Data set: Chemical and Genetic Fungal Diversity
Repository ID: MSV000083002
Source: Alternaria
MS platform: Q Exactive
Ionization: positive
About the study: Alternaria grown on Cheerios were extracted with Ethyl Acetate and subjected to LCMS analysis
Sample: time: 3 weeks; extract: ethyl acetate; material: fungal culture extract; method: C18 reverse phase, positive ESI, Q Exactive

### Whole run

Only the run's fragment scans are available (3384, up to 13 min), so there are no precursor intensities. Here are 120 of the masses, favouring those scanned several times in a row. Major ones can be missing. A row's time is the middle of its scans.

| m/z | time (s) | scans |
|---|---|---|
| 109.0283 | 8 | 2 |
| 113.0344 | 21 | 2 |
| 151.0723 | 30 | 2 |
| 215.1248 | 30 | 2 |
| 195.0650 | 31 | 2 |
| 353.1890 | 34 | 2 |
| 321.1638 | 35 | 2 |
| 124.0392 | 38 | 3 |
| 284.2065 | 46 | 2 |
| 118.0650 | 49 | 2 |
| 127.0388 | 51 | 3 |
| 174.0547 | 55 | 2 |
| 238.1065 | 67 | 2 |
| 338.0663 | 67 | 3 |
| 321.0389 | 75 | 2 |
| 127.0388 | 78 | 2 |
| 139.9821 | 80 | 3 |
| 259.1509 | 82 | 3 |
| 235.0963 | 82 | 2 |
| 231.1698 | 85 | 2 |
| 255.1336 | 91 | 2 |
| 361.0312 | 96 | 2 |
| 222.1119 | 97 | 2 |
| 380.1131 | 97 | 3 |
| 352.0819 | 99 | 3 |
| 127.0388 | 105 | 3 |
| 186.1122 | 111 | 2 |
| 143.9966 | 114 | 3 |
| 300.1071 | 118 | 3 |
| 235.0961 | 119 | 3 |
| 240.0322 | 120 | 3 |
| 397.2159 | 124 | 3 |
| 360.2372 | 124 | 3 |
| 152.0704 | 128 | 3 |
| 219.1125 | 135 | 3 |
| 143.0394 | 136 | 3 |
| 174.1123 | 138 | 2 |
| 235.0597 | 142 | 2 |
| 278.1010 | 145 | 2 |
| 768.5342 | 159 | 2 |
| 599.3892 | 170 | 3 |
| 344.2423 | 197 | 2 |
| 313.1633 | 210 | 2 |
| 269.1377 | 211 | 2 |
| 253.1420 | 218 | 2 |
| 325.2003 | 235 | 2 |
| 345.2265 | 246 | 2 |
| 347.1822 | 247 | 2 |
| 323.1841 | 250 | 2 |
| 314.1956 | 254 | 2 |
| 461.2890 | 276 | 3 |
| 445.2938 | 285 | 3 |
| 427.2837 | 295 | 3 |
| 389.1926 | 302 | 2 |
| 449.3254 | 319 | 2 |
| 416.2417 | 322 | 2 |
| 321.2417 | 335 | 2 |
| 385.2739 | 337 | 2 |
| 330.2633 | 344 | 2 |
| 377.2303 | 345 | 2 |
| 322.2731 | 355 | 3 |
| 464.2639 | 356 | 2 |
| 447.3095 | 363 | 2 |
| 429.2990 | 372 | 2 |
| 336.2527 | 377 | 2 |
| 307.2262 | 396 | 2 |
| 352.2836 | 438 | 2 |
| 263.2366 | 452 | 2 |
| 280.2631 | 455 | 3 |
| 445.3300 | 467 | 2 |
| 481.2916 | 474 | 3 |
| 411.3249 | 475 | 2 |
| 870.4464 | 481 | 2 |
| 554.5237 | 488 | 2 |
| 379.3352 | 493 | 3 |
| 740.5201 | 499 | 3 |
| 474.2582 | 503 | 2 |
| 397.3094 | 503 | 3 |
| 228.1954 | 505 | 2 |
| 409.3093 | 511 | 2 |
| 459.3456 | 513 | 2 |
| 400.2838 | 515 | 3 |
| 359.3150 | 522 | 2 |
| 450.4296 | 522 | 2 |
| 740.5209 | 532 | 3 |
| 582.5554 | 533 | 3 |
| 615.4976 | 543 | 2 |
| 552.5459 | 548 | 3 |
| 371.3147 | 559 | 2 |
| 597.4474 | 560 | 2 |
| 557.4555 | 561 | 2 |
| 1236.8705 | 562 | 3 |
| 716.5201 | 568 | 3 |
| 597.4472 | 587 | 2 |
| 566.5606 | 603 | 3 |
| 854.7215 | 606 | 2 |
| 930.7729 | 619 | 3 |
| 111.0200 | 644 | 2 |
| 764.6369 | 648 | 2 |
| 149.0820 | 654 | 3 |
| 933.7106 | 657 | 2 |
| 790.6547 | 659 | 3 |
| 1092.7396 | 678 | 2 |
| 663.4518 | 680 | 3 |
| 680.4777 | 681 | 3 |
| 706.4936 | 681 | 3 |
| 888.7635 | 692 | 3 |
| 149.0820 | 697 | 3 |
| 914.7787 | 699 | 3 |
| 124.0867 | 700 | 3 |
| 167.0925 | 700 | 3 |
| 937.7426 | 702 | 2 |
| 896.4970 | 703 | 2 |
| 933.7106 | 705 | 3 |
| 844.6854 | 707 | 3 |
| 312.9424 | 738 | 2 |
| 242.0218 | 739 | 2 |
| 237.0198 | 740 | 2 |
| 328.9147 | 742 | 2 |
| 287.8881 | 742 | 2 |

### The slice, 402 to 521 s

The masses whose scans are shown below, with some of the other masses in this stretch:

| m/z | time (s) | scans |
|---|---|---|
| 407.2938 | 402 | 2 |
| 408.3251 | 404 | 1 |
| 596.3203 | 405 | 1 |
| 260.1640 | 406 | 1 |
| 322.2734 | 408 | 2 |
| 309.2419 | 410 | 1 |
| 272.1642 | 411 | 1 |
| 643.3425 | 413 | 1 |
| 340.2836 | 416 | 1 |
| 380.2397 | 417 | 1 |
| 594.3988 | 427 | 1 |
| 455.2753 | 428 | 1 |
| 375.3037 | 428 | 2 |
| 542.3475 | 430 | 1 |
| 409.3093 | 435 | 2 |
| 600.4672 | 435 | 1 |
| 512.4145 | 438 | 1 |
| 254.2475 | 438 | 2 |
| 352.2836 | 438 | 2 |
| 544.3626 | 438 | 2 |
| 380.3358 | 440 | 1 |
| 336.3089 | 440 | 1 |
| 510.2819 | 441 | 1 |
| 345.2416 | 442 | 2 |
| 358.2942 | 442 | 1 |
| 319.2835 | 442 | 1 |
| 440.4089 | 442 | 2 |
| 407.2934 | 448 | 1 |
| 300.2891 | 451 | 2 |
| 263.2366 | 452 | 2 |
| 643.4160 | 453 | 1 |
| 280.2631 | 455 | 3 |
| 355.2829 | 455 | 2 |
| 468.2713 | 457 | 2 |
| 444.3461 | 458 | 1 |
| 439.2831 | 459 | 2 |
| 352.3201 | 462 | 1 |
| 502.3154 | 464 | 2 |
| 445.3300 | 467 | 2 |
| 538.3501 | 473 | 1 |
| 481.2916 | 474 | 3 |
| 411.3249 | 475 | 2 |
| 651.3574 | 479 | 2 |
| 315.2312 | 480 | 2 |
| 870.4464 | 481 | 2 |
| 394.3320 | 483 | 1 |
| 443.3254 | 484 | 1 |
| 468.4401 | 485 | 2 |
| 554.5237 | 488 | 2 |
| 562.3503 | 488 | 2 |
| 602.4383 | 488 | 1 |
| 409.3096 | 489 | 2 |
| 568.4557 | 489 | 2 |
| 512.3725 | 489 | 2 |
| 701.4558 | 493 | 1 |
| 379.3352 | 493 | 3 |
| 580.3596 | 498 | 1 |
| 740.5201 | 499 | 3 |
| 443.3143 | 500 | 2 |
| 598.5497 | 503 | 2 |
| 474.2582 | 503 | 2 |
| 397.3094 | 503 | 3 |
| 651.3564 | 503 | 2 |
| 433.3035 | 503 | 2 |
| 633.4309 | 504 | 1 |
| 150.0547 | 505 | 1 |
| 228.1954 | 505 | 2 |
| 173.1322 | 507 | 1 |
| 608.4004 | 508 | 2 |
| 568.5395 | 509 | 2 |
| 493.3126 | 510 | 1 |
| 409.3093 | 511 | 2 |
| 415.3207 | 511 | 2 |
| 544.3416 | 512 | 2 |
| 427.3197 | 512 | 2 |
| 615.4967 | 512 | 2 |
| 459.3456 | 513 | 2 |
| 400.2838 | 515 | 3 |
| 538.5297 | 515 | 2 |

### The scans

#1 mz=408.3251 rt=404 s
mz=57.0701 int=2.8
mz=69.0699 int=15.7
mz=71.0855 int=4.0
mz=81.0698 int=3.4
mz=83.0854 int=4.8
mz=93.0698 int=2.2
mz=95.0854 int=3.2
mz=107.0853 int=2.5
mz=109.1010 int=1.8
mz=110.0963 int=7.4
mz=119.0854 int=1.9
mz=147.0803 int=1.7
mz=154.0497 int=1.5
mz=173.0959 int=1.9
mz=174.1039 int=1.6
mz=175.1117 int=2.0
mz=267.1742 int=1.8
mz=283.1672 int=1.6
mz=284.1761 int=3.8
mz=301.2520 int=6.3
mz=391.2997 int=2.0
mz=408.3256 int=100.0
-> Tentative composition C28H42NO+.

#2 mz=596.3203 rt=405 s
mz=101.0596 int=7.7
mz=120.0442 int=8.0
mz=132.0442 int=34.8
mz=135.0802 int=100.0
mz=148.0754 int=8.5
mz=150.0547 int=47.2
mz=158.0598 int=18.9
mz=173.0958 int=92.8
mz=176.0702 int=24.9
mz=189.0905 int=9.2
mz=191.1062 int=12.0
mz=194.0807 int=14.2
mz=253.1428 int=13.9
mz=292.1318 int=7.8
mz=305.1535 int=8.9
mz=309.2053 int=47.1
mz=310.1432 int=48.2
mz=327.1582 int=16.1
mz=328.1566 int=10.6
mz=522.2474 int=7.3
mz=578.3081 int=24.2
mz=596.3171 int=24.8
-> Ion formula C34H46NO8+; adduct and structure open. Class: Benzene and substituted derivatives.

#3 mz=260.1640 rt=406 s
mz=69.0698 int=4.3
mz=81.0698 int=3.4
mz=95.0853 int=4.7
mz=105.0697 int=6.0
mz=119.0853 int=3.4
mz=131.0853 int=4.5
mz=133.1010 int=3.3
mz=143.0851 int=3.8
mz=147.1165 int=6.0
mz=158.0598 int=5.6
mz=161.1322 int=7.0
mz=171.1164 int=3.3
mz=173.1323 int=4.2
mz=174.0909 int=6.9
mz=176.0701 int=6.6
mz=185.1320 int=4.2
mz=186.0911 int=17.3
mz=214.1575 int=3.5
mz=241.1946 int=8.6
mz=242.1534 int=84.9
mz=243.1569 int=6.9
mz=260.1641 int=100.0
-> Ion C16H22NO2+, likely [M+H]+ of C16H21NO2; structure open.

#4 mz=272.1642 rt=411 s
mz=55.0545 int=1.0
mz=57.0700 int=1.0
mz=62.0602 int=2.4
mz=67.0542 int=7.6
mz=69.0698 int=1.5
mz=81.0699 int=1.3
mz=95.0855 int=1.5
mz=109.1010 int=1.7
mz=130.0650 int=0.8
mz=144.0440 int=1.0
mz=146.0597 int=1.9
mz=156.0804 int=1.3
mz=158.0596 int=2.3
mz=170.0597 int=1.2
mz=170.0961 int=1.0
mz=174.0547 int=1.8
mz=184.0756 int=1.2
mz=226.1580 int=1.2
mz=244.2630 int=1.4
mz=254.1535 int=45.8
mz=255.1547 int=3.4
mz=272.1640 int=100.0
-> Ion formula C17H22NO2+; adduct and structure open.

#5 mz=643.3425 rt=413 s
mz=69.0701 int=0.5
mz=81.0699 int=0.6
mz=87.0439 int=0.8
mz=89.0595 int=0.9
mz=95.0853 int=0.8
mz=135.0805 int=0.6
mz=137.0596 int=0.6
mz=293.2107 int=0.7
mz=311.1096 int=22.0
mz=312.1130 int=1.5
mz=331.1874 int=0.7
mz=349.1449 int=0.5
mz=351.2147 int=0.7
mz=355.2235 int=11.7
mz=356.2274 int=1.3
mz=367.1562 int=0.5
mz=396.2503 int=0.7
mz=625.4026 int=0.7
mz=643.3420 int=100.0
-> Ion C34H52NaO10+, likely [M+Na]+ of C34H52O10; structure open. Class: Prenol lipids.

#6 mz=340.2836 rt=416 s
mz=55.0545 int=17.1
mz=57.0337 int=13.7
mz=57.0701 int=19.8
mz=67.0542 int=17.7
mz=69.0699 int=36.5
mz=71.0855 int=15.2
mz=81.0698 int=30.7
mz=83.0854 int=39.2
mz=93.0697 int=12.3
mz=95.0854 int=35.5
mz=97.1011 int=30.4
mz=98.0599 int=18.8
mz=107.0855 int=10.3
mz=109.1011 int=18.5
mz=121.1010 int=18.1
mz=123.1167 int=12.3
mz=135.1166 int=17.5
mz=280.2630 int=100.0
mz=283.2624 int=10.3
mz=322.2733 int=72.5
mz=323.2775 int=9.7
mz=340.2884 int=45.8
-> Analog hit: MG 18:1 | [M+H-H2O]+ | delta +0.9952 | +N -CH. That gives C20H38NO3+. Treat the relationship as a lead only.

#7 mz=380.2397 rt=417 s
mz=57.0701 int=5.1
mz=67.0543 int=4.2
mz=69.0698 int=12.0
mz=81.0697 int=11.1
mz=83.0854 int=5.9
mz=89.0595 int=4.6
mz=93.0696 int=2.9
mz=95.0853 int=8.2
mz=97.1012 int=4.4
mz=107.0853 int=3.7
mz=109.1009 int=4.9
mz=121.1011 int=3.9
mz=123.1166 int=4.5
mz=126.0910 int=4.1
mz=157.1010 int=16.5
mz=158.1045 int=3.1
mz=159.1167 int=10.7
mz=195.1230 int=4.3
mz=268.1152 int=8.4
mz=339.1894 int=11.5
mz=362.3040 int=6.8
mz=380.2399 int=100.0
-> Ion formula C19H35NNaO5+; adduct and structure open. Another ion of the same compound would help confirm this.

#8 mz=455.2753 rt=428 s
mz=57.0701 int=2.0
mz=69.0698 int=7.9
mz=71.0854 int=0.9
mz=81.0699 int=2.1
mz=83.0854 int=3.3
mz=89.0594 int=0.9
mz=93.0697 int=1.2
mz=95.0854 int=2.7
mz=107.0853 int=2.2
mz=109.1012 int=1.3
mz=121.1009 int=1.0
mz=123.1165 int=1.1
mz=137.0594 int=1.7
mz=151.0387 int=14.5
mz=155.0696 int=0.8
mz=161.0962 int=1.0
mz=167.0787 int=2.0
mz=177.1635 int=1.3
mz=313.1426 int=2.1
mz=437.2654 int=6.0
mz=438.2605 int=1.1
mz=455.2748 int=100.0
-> Ion C26H40NaO5+, likely [M+Na]+ of C26H40O5; structure open.

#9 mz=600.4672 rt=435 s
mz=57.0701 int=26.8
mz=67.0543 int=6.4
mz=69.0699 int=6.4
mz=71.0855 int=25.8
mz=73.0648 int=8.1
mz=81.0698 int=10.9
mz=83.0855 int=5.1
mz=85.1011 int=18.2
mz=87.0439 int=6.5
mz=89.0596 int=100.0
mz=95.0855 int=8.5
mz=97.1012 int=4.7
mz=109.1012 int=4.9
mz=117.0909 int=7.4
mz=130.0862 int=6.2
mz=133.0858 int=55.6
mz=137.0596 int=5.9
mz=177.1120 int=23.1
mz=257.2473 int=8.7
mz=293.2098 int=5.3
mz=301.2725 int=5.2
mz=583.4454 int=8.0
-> Ion formula C30H66NO10+; adduct and structure open. Class: Organooxygen compounds.

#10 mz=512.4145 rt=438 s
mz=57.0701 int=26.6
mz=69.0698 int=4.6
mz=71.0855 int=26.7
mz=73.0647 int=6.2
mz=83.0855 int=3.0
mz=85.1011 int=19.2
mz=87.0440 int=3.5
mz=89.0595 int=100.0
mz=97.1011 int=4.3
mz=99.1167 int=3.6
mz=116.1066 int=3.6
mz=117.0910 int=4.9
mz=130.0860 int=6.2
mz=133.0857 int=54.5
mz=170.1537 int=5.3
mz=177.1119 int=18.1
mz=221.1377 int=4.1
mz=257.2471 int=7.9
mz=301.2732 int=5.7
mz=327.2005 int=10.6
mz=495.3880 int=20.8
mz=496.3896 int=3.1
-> Ion formula C26H58NO8+; adduct and structure open. Class: Organooxygen compounds.

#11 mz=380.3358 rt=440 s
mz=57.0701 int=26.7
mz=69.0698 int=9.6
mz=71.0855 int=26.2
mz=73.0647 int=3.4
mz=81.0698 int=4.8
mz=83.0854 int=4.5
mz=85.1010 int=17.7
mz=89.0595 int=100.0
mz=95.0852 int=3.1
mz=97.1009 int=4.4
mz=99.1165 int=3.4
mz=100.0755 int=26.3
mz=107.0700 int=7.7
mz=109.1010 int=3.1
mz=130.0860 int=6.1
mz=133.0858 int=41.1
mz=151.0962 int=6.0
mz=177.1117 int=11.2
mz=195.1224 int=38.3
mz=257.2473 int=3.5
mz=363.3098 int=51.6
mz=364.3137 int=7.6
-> Ion formula C20H46NO5+; adduct and structure open. Class: Organooxygen compounds.

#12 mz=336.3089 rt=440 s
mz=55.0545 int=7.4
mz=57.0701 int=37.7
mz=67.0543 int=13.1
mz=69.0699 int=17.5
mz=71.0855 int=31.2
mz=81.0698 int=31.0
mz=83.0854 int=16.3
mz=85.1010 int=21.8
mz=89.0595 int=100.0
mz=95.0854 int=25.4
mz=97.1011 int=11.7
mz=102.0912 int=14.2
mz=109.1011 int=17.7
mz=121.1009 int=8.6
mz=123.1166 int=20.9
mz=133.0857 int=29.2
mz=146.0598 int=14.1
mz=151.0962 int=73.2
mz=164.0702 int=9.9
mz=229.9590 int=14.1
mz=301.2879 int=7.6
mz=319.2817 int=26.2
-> Losses from the precursor: NH3 to 319.2817. Likely Triethylene Glycol Monododecyl Ether, CCCCCCCCCCCCOCCOCCOCCO or a close isomer (C18H38O4, [M+NH4]+).
Structure candidates for C18H38O4 [M+NH4]+, most likely first:
  Triethylene Glycol Monododecyl Ether, CCCCCCCCCCCCOCCOCCOCCO 35%
  none of these 65%

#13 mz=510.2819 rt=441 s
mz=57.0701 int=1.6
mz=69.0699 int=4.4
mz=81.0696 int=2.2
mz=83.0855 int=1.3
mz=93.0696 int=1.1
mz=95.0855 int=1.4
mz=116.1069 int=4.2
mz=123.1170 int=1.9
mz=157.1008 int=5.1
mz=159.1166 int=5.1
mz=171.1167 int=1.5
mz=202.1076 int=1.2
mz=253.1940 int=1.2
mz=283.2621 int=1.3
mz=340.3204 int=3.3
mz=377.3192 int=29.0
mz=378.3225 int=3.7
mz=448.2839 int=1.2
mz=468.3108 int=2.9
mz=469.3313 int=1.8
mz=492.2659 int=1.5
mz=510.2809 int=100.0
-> By mass alone: 159.1166 C12H15+, 157.1008 C12H13+, 116.1069 C6H14NO+, 81.0696 C6H9+, 69.0699 C5H9+.

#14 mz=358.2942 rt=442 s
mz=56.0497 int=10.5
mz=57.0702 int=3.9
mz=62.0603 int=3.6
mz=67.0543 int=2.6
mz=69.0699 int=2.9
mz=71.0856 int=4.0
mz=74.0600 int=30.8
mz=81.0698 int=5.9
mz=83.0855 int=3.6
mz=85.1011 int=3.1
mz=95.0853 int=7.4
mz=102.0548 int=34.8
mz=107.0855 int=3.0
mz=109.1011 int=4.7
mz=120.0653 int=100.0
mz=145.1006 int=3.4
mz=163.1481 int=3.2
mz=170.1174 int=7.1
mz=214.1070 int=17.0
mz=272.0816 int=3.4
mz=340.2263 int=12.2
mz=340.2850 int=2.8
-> Level 3: C20H39NO4 | [M+H]+ | Thr-C16:0 or isomer | CCCCCCCCCCCCCCCC(=O)NC(C(=O)O)C(C)O The isomer CCCCCCCCCCCCCCCC(=O)NC(CCO)C(=O)O fits about as well.

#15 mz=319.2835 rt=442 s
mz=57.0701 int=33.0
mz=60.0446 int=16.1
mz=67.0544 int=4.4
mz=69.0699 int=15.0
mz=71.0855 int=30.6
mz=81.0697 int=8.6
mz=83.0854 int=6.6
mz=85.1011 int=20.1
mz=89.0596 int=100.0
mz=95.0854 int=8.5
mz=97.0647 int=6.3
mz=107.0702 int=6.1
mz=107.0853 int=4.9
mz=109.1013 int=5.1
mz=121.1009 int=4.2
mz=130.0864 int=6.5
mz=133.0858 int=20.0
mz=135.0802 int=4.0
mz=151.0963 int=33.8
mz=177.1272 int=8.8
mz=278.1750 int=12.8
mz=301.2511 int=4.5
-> Comes out with scan 12, and together they fit one molecule, C18H38O4, as [M+NH4]+ there and [M+H]+ here. That would make the ion C18H39O4+.

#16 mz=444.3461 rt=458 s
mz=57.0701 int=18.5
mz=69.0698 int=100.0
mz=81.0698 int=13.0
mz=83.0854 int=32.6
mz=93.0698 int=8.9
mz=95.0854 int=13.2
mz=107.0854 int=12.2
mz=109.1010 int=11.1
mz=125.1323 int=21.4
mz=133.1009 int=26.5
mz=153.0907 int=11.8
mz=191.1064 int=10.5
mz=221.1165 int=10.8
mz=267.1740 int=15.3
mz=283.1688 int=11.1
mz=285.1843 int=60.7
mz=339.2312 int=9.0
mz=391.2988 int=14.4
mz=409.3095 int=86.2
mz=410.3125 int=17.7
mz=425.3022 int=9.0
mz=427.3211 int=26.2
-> Ion formula C28H46NO3+; adduct and structure open.

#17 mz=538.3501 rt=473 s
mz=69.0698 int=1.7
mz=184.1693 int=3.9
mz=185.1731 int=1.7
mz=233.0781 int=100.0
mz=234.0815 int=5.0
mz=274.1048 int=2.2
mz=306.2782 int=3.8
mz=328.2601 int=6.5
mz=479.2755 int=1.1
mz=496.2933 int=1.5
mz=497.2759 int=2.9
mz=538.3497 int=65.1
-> Tentative formulas, best first: C26H53NO8P+ 0.40.

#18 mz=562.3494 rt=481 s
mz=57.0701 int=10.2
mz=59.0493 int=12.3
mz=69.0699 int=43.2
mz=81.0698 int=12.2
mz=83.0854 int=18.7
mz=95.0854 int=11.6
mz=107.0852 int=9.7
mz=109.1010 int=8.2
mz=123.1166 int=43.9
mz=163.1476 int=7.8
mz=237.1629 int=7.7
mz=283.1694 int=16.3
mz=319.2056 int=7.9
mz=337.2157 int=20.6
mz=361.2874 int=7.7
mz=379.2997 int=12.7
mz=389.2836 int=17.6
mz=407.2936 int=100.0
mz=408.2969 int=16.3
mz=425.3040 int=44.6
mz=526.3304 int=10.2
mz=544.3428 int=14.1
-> By mass alone: 123.1166 C9H15+, 83.0854 C6H11+, 81.0698 C6H9+, 69.0699 C5H9+, 59.0493 C3H7O+.

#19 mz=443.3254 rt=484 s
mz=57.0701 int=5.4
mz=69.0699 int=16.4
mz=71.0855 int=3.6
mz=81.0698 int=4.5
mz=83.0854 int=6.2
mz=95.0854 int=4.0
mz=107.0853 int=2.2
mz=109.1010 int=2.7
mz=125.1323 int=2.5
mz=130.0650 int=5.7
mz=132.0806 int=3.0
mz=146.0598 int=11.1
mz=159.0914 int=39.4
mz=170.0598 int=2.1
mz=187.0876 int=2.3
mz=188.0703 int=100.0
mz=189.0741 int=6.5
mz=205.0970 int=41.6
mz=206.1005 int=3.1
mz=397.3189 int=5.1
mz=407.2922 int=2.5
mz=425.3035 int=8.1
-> Formula C27H42N2O3, ion [M+H]+. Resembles C16:0 N-Acyl Tryptophan (CCCCCCCCCCCCCCCC(=O)NC(Cc1c[nH]c2ccccc12)C(=O)O) but not peak for peak; possibly an isomer. Chain, branch and double-bond positions are not determined. Class: Carboxylic acids and derivatives.

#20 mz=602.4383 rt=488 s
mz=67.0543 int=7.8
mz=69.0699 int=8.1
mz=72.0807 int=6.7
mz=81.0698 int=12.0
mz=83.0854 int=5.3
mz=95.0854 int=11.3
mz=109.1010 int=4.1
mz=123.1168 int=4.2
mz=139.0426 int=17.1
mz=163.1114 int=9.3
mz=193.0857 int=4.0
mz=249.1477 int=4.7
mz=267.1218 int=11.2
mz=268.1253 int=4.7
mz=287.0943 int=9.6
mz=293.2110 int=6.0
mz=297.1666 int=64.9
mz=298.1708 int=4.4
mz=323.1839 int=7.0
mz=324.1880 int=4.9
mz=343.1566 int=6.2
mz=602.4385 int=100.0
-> By mass alone: 163.1114 C11H15O+, 95.0854 C7H11+, 81.0698 C6H9+, 69.0699 C5H9+, 67.0543 C5H7+.

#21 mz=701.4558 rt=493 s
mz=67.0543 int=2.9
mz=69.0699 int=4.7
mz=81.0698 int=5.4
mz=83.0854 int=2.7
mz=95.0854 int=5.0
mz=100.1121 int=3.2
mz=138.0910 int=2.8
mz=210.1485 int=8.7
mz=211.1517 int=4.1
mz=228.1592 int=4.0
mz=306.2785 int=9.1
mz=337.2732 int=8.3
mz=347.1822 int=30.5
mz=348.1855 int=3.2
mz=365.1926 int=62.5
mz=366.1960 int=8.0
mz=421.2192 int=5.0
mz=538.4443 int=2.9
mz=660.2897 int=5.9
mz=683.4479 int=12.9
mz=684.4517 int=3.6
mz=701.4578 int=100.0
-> By mass alone: 100.1121 C6H14N+, 95.0854 C7H11+, 81.0698 C6H9+, 69.0699 C5H9+.

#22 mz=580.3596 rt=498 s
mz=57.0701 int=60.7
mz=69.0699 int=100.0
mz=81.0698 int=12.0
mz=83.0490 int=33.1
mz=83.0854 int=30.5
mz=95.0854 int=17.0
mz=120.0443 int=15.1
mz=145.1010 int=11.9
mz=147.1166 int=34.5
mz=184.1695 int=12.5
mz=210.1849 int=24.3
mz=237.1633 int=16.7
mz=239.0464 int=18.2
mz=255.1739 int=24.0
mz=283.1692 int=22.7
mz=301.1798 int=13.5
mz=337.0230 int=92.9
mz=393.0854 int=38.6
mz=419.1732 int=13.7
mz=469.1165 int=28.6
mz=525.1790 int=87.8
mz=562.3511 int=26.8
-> By mass alone: 147.1166 C11H15+, 83.0854 C6H11+, 83.0490 C5H7O+, 69.0699 C5H9+, 57.0701 C4H9+.

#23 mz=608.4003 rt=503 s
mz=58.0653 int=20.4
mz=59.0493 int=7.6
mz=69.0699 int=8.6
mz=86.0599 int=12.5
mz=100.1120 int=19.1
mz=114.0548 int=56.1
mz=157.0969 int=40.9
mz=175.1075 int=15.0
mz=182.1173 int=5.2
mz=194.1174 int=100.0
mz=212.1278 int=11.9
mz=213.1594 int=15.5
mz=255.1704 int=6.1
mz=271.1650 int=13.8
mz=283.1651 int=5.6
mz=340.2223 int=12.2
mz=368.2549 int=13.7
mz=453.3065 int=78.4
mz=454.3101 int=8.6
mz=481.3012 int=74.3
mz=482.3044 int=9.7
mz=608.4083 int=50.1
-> [M+H]+ of C31H53N5O7. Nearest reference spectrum cyclo[N(Me)Ala-bAla-D-OLeu-Pro-Ile-N(Me)Ile], CCC(C)C1NC(=O)C2CCCN2C(=O)C(CC(C)C)OC(=O)CCNC(=O)C(C)N(C)C(=O)C(C(C)CC)N(C)C1=O; the fit is partial, so an isomer is as likely. (Organic acids and derivatives > Peptidomimetics)

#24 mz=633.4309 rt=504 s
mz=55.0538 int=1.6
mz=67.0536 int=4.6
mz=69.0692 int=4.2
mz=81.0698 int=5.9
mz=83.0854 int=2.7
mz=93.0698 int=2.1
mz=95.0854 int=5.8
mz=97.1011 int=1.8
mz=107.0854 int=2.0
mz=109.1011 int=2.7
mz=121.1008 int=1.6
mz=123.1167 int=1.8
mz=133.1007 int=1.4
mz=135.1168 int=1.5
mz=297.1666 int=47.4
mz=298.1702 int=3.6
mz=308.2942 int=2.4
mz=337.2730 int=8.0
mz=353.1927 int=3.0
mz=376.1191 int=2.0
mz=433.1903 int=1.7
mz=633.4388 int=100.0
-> By mass alone: 109.1011 C8H13+, 95.0854 C7H11+, 83.0854 C6H11+, 81.0698 C6H9+, 67.0536 C5H7+.

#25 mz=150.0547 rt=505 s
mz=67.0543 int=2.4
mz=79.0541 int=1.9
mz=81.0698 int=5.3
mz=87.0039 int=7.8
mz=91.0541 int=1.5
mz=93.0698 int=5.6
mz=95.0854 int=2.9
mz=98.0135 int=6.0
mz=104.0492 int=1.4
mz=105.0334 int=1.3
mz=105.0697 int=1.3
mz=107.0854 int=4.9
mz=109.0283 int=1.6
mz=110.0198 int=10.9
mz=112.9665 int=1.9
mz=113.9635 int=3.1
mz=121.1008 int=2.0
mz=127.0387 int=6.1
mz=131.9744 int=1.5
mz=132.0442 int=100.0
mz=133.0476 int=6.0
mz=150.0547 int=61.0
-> Ion C8H8NO2+, likely [M+H]+ of C8H7NO2; structure open.

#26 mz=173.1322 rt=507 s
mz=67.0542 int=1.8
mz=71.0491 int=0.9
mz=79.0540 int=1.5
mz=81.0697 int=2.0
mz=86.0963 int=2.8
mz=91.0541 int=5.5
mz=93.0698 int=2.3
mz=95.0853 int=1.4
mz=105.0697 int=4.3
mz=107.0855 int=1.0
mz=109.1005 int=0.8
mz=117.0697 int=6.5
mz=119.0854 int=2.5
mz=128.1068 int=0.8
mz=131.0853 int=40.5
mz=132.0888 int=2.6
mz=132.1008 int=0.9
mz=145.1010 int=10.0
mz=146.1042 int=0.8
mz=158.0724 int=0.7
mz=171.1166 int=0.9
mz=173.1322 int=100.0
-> Ion formula C13H17+; adduct and structure open.

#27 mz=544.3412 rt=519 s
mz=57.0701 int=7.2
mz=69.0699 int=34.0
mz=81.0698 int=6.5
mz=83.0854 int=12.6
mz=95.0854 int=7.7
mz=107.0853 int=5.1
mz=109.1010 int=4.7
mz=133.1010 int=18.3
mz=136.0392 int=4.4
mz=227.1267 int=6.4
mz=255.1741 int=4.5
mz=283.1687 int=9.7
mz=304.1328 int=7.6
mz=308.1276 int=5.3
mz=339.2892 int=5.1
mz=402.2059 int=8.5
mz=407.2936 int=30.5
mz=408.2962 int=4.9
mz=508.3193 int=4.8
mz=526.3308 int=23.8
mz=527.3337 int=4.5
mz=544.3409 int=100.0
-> Formula only (level 4): ion C35H46NO4+; adduct uncertain.

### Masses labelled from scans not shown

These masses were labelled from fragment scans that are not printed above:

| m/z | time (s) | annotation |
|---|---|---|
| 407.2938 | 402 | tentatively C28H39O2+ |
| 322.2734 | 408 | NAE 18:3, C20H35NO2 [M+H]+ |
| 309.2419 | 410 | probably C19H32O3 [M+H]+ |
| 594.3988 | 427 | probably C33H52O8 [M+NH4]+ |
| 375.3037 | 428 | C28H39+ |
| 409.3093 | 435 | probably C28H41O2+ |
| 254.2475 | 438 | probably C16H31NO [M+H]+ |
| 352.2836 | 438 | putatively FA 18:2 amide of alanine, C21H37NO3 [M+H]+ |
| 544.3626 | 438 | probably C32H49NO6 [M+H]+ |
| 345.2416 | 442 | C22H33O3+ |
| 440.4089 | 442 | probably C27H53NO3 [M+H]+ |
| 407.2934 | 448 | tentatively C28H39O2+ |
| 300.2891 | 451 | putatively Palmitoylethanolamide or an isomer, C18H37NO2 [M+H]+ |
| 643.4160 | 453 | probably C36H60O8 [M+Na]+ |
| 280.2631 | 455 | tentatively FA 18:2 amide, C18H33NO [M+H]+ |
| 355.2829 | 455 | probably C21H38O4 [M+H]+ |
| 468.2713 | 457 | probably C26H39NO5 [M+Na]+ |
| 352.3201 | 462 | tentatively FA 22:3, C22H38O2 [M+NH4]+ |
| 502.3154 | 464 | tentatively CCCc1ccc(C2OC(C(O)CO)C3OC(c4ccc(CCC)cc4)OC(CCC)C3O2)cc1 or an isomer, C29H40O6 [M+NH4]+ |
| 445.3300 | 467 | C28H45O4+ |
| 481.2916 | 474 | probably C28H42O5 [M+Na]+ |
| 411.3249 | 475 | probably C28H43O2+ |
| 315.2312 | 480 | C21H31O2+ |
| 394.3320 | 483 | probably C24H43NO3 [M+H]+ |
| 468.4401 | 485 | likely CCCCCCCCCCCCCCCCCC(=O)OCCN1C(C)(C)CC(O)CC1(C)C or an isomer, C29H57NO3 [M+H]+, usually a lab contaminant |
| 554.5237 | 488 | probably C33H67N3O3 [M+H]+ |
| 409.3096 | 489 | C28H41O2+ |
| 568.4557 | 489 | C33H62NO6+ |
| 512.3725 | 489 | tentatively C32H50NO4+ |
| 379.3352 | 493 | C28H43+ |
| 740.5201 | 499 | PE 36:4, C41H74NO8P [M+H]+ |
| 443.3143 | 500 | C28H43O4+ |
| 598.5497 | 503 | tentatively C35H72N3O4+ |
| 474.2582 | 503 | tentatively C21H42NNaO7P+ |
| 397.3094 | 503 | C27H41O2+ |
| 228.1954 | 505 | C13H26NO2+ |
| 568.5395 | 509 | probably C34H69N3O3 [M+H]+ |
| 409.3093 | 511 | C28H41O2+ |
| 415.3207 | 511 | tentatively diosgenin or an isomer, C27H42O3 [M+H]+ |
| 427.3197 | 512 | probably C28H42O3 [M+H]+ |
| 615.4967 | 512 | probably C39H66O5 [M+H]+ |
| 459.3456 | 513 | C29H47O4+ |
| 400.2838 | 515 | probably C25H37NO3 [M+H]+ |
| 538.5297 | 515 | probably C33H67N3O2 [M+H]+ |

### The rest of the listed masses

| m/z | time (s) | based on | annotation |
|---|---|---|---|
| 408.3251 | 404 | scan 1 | tentatively C28H42NO+ |
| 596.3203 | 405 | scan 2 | C34H46NO8+ |
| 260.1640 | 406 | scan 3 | probably C16H21NO2 [M+H]+ |
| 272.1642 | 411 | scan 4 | C17H22NO2+ |
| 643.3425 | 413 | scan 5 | probably C34H52O10 [M+Na]+ |
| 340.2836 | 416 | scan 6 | C20H38NO3+ |
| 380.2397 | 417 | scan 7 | probably C19H35NNaO5+ |
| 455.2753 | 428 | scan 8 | probably C26H40O5 [M+Na]+ |
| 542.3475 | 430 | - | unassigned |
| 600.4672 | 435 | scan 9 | C30H66NO10+, in a PEG-type series, so probably a contaminant |
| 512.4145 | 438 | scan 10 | C26H58NO8+, in a PEG-type series, so probably a contaminant |
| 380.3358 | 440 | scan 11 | C20H46NO5+, in a PEG-type series, so probably a contaminant |
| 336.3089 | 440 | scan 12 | likely Triethylene Glycol Monododecyl Ether or an isomer, C18H38O4 [M+NH4]+, usually a lab contaminant |
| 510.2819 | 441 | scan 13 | unassigned |
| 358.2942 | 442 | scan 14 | tentatively Thr-C16:0 or an isomer, C20H39NO4 [M+H]+ |
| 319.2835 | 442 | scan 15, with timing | probably [M+H]+ of the molecule that gives 336.3089 (likely Triethylene Glycol Monododecyl Ether or an isomer), usually a lab contaminant |
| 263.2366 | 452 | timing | probably [M+H-NH3]+ of the molecule that gives 280.2631 (tentatively FA 18:2 amide) |
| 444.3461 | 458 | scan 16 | C28H46NO3+ |
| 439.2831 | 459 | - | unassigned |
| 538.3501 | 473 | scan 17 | unassigned |
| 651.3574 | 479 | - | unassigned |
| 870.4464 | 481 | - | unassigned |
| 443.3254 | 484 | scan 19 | tentatively C16:0 N-Acyl Tryptophan or an isomer, C27H42N2O3 [M+H]+ |
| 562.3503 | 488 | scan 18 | unassigned |
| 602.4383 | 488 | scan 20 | unassigned |
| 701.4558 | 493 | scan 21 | unassigned |
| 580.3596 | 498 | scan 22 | unassigned |
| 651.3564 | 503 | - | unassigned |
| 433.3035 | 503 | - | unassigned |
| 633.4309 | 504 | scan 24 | unassigned |
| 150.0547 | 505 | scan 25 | probably C8H7NO2 [M+H]+ |
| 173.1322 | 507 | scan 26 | C13H17+ |
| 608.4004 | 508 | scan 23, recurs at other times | tentatively cyclo[N(Me)Ala-bAla-D-OLeu-Pro-Ile-N(Me)Ile] or an isomer, C31H53N5O7 [M+H]+ (perhaps background, or a peak's tail) |
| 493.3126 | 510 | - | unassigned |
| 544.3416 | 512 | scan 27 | C35H46NO4+ |

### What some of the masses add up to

- At 440 s, 2 masses probably come from one molecule, likely Triethylene Glycol Monododecyl Ether or an isomer (C18H38O4), usually a lab contaminant: 336.3089 [M+NH4]+ and 319.2835 [M+H]+.
- At 455 s, 2 masses probably come from one molecule, tentatively FA 18:2 amide (C18H33NO): 280.2631 [M+H]+ and 263.2366 [M+H-NH3]+.